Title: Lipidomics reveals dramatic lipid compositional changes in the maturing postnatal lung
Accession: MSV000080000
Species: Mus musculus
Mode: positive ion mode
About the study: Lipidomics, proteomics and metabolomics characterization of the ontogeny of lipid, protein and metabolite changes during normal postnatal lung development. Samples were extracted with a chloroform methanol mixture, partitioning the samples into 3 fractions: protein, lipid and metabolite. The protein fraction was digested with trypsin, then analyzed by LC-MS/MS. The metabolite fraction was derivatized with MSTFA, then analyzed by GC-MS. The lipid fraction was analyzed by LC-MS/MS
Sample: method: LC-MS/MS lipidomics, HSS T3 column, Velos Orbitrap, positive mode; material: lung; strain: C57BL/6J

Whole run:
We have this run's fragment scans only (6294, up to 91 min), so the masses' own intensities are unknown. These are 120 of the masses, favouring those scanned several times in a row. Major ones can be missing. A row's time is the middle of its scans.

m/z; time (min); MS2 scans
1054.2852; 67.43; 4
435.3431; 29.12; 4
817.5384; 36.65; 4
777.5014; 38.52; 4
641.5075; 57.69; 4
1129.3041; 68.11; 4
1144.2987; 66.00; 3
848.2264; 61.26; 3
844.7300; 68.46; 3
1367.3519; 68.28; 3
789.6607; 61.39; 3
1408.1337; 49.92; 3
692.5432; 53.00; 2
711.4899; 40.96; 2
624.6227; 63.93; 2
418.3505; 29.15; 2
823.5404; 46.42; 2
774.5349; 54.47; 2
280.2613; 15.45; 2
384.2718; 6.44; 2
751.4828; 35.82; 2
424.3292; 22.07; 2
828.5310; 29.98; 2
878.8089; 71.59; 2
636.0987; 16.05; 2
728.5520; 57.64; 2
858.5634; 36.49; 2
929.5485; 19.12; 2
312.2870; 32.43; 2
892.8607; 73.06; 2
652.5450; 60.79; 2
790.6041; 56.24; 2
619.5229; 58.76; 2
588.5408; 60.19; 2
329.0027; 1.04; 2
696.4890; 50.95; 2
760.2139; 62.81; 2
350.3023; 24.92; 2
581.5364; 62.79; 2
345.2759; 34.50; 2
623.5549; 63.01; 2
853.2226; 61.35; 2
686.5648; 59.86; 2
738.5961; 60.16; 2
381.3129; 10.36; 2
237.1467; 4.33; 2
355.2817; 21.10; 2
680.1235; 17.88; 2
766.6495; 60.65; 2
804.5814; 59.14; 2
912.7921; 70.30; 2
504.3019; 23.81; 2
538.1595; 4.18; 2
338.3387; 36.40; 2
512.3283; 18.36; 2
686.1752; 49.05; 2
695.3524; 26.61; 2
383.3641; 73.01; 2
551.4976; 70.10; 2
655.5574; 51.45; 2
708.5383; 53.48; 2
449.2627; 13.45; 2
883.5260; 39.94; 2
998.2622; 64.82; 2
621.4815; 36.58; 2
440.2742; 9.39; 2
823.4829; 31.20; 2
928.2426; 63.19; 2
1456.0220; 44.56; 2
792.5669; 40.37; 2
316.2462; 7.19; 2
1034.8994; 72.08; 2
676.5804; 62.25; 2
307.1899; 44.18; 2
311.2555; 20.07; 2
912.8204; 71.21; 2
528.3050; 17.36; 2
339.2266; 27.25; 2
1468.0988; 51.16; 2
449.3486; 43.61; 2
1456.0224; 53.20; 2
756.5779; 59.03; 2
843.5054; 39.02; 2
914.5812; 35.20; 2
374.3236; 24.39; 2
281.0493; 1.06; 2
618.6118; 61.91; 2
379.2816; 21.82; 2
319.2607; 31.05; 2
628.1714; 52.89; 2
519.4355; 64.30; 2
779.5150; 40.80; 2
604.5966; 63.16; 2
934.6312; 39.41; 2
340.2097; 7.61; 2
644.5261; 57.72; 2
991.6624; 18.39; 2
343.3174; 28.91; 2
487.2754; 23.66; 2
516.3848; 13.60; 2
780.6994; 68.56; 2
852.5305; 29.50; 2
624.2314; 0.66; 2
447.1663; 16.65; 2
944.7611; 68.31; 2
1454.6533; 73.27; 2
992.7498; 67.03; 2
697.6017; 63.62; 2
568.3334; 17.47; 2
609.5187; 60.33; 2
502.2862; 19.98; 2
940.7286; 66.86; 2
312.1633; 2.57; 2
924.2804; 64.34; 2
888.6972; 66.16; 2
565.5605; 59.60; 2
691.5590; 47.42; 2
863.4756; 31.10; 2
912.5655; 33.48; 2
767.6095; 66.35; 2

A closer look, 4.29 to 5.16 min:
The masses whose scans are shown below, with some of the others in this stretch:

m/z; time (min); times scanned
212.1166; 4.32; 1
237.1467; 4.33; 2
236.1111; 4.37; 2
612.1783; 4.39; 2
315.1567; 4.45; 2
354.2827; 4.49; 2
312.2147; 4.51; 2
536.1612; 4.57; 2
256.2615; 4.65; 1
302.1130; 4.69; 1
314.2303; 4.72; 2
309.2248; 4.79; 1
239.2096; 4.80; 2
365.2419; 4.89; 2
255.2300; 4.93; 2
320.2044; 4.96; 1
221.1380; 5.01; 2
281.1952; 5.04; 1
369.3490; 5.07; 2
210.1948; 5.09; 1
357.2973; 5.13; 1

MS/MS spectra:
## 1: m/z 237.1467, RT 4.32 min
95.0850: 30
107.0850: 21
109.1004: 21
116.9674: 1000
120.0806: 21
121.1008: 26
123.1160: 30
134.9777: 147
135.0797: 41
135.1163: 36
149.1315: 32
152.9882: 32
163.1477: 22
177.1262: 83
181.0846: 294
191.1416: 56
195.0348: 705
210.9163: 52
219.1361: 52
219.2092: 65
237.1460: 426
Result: Ion formula probably C14H21O3+. This spectrum alone may not be enough to confirm it. Much of the strong signal is not assigned to this ion.

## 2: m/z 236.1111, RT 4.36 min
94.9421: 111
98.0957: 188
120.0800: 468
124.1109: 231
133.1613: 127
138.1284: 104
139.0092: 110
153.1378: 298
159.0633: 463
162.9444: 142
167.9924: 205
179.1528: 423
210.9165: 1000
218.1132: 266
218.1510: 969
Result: Small ions: 124.1109 C8H14N+, 120.0800 C8H10N+, 98.0957 C6H12N+.

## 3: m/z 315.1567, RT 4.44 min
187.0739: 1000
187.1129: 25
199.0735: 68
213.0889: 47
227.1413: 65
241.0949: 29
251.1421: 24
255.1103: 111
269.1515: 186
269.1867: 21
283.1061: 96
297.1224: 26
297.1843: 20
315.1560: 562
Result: Tentatively CC(=O)c1ccc2c(c1)C(=O)CC1C(C)(C(=O)O)CCCC21C (C19H22O4, [M+H]+). (p = 0.54). Likely class: Prenol lipids.
Fragment ions: 187.0739 = C12H11O2+ (C7H12O2 lost); 199.0735 = C13H11O2+ (C6H12O2 lost); 213.0889 = C14H13O2+ (C5H10O2 lost); 227.1413 = C16H19O+ (C3H4O3 lost); 269.1515 = C18H21O2+ (CH2O2 lost); 315.1560 = C19H23O4+ precursor
Ranked candidates for C19H22O4 [M+H]+: CC(=O)c1ccc2c(c1)C(=O)CC1C(C)(C(=O)O)CCCC21C: 54%; something else: 46%

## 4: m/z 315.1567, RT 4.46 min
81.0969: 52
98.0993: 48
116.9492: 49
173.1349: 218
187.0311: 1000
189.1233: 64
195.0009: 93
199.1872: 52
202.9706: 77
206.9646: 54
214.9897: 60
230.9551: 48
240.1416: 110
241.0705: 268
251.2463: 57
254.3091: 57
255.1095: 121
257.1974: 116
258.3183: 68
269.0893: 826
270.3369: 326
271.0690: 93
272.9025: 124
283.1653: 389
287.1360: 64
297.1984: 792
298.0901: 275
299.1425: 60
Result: The ion is C19H23O4+. A better scan would help confirm this. Much of the strong signal is not assigned to this ion.

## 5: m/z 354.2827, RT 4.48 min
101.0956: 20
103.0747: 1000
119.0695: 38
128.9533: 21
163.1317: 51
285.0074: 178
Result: Ion formula probably C17H40NO6+. (p = 0.68). Likely class: Organooxygen compounds.
Fragment ions: 103.0747 = C5H11O2+; 163.1317 = C8H19O3+ (C9H21NO3 lost)
Ranked candidates for C17H36O6 [M+NH4]+: CCCCOCCOCCOCOCCOCCOCCCC: 31%; something else: 69%

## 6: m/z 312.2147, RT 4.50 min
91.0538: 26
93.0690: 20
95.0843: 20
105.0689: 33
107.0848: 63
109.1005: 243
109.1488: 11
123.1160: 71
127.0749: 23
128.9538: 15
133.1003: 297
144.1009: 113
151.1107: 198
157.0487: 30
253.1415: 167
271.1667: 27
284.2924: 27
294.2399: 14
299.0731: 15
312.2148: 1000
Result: The ion is C17H30NO4+. (p = 0.98). Likely class: Fatty Acyls.
Fragment ions: 91.0538 = C7H7+; 93.0690 = C7H9+; 95.0843 = C7H11+; 105.0689 = C8H9+; 107.0848 = C8H11+; 109.1005 = C8H13+; 123.1160 = C9H15+ (C8H15NO4 lost); 127.0749 = C7H11O2+ (C10H19NO2 lost); 133.1003 = C10H13+ (C7H17NO4 lost); 144.1009 = C7H14NO2+ (C10H16O2 lost); 151.1107 = C10H15O+ (C7H15NO3 lost); 157.0487 = C7H9O4+ (C10H21N lost); 253.1415 = C14H21O4+ (C3H9N lost); 312.2148 = C17H30NO4+ precursor

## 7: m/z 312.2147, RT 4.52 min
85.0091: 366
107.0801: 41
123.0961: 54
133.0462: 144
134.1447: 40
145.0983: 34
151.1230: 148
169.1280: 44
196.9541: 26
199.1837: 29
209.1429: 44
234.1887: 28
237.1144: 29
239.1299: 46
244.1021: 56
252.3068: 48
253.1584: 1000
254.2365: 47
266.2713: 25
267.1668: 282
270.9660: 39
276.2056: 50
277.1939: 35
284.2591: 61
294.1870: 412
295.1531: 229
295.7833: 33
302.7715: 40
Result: The ion is C17H30NO4+. A better scan would help confirm this. Much of the strong signal is not assigned to this ion.

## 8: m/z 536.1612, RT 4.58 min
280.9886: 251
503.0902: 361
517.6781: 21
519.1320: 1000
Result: Likely siloxane background ion. A better scan would help confirm this. (p = 0.93)

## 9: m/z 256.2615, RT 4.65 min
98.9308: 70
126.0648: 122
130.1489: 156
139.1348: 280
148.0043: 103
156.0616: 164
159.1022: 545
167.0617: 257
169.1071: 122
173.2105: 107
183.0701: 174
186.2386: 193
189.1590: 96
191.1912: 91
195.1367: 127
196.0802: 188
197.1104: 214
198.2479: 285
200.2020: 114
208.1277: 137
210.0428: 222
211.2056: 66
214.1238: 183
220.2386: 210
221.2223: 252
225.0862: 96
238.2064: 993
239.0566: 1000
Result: Ion formula probably C16H34NO+. Much of the strong signal is not assigned to this ion.

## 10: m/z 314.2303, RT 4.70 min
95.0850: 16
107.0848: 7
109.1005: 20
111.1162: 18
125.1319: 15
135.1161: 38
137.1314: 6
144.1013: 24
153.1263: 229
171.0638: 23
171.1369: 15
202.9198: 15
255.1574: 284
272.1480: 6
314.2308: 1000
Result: The ion is C17H32NO4+. (p = 1.00). Likely class: Fatty Acyls.
Fragment ions: 95.0850 = C7H11+; 109.1005 = C8H13+; 111.1162 = C8H15+; 125.1319 = C9H17+ (C8H15NO4 lost); 135.1161 = C10H15+ (C7H17NO4 lost); 144.1013 = C7H14NO2+ (C10H18O2 lost); 153.1263 = C10H17O+ (C7H15NO3 lost); 171.0638 = C8H11O4+ (C9H21N lost); 171.1369 = C10H19O2+ (C7H13NO2 lost); 255.1574 = C14H23O4+ (C3H9N lost); 314.2308 = C17H32NO4+ precursor

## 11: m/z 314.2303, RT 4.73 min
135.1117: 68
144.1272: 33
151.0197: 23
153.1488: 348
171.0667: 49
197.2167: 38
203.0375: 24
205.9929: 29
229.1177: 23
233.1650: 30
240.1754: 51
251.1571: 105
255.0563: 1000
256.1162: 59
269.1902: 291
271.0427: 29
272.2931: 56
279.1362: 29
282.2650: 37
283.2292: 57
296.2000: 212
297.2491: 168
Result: The ion is C17H32NO4+. A better scan would help confirm this. Much of the strong signal is not assigned to this ion.

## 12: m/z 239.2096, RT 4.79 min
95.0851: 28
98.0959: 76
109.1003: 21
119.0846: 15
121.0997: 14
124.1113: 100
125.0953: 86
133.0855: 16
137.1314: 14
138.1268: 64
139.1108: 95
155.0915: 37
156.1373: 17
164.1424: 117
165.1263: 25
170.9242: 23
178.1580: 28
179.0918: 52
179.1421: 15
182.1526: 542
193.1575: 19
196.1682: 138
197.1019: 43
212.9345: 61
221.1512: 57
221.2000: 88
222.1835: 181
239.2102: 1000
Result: The ion is C14H27N2O+. (p = 0.95).
Fragment ions: 95.0851 = C7H11+ (C7H16N2O lost); 98.0959 = C6H12N+ (C8H15NO lost); 124.1113 = C8H14N+ (C6H13NO lost); 125.0953 = C8H13O+ (C6H14N2 lost); 138.1268 = C9H16N+ (C5H11NO lost); 139.1108 = C9H15O+ (C5H12N2 lost); 164.1424 = C11H18N+ (C3H9NO lost); 165.1263 = C11H17O+ (C3H10N2 lost); 178.1580 = C12H20N+ (C2H7NO lost); 182.1526 = C11H20NO+ (C3H7N lost); 196.1682 = C12H22NO+ (C2H5N lost); 221.2000 = C14H25N2+ (H2O lost); 222.1835 = C14H24NO+ (NH3 lost); 239.2102 = C14H27N2O+ precursor

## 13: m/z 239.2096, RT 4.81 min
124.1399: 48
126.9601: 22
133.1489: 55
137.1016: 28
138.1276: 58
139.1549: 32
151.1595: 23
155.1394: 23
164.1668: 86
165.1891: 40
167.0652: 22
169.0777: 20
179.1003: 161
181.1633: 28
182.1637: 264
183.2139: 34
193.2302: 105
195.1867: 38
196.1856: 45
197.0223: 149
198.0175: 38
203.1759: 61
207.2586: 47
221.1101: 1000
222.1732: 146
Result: The ion is C14H27N2O+. A better scan would help confirm this. Much of the strong signal is not assigned to this ion.

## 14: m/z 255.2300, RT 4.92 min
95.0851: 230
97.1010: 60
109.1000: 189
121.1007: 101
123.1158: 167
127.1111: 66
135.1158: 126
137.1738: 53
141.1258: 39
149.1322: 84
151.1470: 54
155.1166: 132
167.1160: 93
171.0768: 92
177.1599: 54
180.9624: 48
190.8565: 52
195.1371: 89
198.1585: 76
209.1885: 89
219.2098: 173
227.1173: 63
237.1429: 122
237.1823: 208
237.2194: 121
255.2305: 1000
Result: Ion formula probably C16H31O2+. (p = 0.88).
Fragment ions: 95.0851 = C7H11+ (C9H20O2 lost); 97.1010 = C7H13+ (C9H18O2 lost); 109.1000 = C8H13+ (C8H18O2 lost); 121.1007 = C9H13+; 123.1158 = C9H15+ (C7H16O2 lost); 127.1111 = C8H15O+ (C8H16O lost); 135.1158 = C10H15+; 141.1258 = C9H17O+ (C7H14O lost); 151.1470 = C11H19+ (C5H12O2 lost); 209.1885 = C14H25O+ (C2H6O lost); 219.2098 = C16H27+ (2 H2O lost); 237.2194 = C16H29O+ (H2O lost); 255.2305 = C16H31O2+ precursor
Ranked candidates for C16H30O2 [M+H]+: 5-hexadecanolide, CCCCCCCCCCCC1CCCC(=O)O1: 14%; Ambroxdiol, CC1(C)CCCC2(C)C1CCC(C)(O)C2CCO: 4%; CC1CCC2C(C)(C)CCCC2(O)C1(C)CCO: 3%; something else: 79%

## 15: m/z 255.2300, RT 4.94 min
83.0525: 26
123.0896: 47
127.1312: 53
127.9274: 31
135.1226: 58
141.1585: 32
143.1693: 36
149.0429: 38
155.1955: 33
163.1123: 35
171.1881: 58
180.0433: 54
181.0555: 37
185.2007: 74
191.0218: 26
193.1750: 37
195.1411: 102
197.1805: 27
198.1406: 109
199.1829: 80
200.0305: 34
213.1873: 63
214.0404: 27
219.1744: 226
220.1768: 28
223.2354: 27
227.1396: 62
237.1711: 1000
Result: Ion formula probably C16H31O2+. A better scan would help confirm this. Much of the strong signal is not assigned to this ion.

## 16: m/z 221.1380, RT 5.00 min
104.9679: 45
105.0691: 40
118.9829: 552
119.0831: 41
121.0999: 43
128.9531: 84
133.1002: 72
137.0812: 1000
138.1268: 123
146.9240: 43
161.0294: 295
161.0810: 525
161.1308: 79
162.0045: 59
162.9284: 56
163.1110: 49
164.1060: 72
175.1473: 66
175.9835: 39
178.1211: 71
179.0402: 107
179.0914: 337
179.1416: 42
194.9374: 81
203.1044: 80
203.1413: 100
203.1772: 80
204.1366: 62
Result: Mass differences fit C3H6 to 179.0914. Small ions: 164.1060 C10H14NO+, 161.1308 C12H17+, 161.0810 C8H9N4+, 138.1268 C9H16N+, 137.0812 C6H9N4+.

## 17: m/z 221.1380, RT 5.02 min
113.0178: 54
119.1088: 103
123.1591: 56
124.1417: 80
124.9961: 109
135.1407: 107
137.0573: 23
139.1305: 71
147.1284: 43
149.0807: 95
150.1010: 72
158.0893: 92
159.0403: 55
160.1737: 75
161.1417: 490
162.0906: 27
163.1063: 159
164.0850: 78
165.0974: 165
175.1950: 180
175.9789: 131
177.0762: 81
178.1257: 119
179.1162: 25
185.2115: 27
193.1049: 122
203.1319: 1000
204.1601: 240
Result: Small ions: 150.1010 C8H12N3+.

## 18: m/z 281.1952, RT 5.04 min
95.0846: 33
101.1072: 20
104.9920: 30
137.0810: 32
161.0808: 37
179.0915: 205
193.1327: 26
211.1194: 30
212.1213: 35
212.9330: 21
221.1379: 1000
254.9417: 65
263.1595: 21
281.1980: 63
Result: Formula candidates: C14H25N4O2+, score 0.13.

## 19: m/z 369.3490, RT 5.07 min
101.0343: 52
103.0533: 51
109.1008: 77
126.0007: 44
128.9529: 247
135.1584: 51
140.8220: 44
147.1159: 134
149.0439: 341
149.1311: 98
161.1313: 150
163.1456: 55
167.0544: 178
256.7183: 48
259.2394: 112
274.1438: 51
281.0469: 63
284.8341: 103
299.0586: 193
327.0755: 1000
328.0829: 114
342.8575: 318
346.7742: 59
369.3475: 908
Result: Small ions: 161.1313 C12H17+, 149.1311 C11H17+, 147.1159 C11H15+, 109.1008 C8H13+, 103.0533 C8H7+, 101.0343 C3H5N2O2+.

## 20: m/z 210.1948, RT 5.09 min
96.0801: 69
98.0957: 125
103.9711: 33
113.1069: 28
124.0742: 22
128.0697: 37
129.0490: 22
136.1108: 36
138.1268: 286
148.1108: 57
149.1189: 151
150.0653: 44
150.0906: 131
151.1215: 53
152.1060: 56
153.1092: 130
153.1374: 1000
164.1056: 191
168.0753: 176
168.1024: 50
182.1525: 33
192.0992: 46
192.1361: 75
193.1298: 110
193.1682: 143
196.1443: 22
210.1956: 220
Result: Ion formula probably C12H24N3+. (p = 0.56).
Fragment ions: 96.0801 = C6H10N+ (C6H14N2 lost); 98.0957 = C6H12N+ (C6H12N2 lost); 138.1268 = C9H16N+ (C3H8N2 lost); 149.1189 = C10H15N+•; 151.1215 = C9H15N2+ (C3H9N lost); 153.1374 = C9H17N2+ (C3H7N lost); 193.1682 = C12H21N2+ (NH3 lost); 210.1956 = C12H24N3+ precursor

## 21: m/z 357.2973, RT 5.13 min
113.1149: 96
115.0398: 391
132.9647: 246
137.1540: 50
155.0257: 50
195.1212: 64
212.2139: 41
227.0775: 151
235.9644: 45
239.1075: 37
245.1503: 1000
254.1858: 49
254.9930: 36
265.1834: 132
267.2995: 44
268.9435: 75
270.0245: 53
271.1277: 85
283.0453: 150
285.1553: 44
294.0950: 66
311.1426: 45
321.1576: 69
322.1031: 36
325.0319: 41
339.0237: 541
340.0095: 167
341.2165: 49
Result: Ion formula probably C21H41O4+. A better scan would help confirm this. Much of the strong signal is not assigned to this ion.

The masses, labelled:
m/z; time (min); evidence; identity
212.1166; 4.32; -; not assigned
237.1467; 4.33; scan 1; tentatively C14H21O3+ (the spectrum may be mixed)
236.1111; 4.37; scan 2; not assigned
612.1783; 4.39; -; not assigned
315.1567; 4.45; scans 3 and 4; tentatively CC(=O)c1ccc2c(c1)C(=O)CC1C(C)(C(=O)O)CCCC21C, C19H22O4 [M+H]+
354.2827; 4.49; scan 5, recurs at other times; tentatively C17H40NO6+ (perhaps background, or a peak's tail)
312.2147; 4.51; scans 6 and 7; C17H30NO4+
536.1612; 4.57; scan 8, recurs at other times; probably a siloxane background ion (perhaps background, or a peak's tail)
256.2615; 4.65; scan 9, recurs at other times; tentatively C16H34NO+ (the spectrum may be mixed) (perhaps background, or a peak's tail)
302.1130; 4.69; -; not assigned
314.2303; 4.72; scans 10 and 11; C17H32NO4+
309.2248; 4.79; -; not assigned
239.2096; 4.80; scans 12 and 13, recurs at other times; C14H27N2O+ (perhaps background, or a peak's tail)
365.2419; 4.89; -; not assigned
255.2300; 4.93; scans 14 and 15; tentatively C16H31O2+
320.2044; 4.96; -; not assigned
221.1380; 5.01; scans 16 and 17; not assigned
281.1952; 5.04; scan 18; not assigned
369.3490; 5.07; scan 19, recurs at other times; not assigned (perhaps background, or a peak's tail)
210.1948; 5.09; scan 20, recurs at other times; tentatively C12H24N3+ (perhaps background, or a peak's tail)
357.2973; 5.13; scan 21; tentatively C21H41O4+ (the spectrum may be mixed)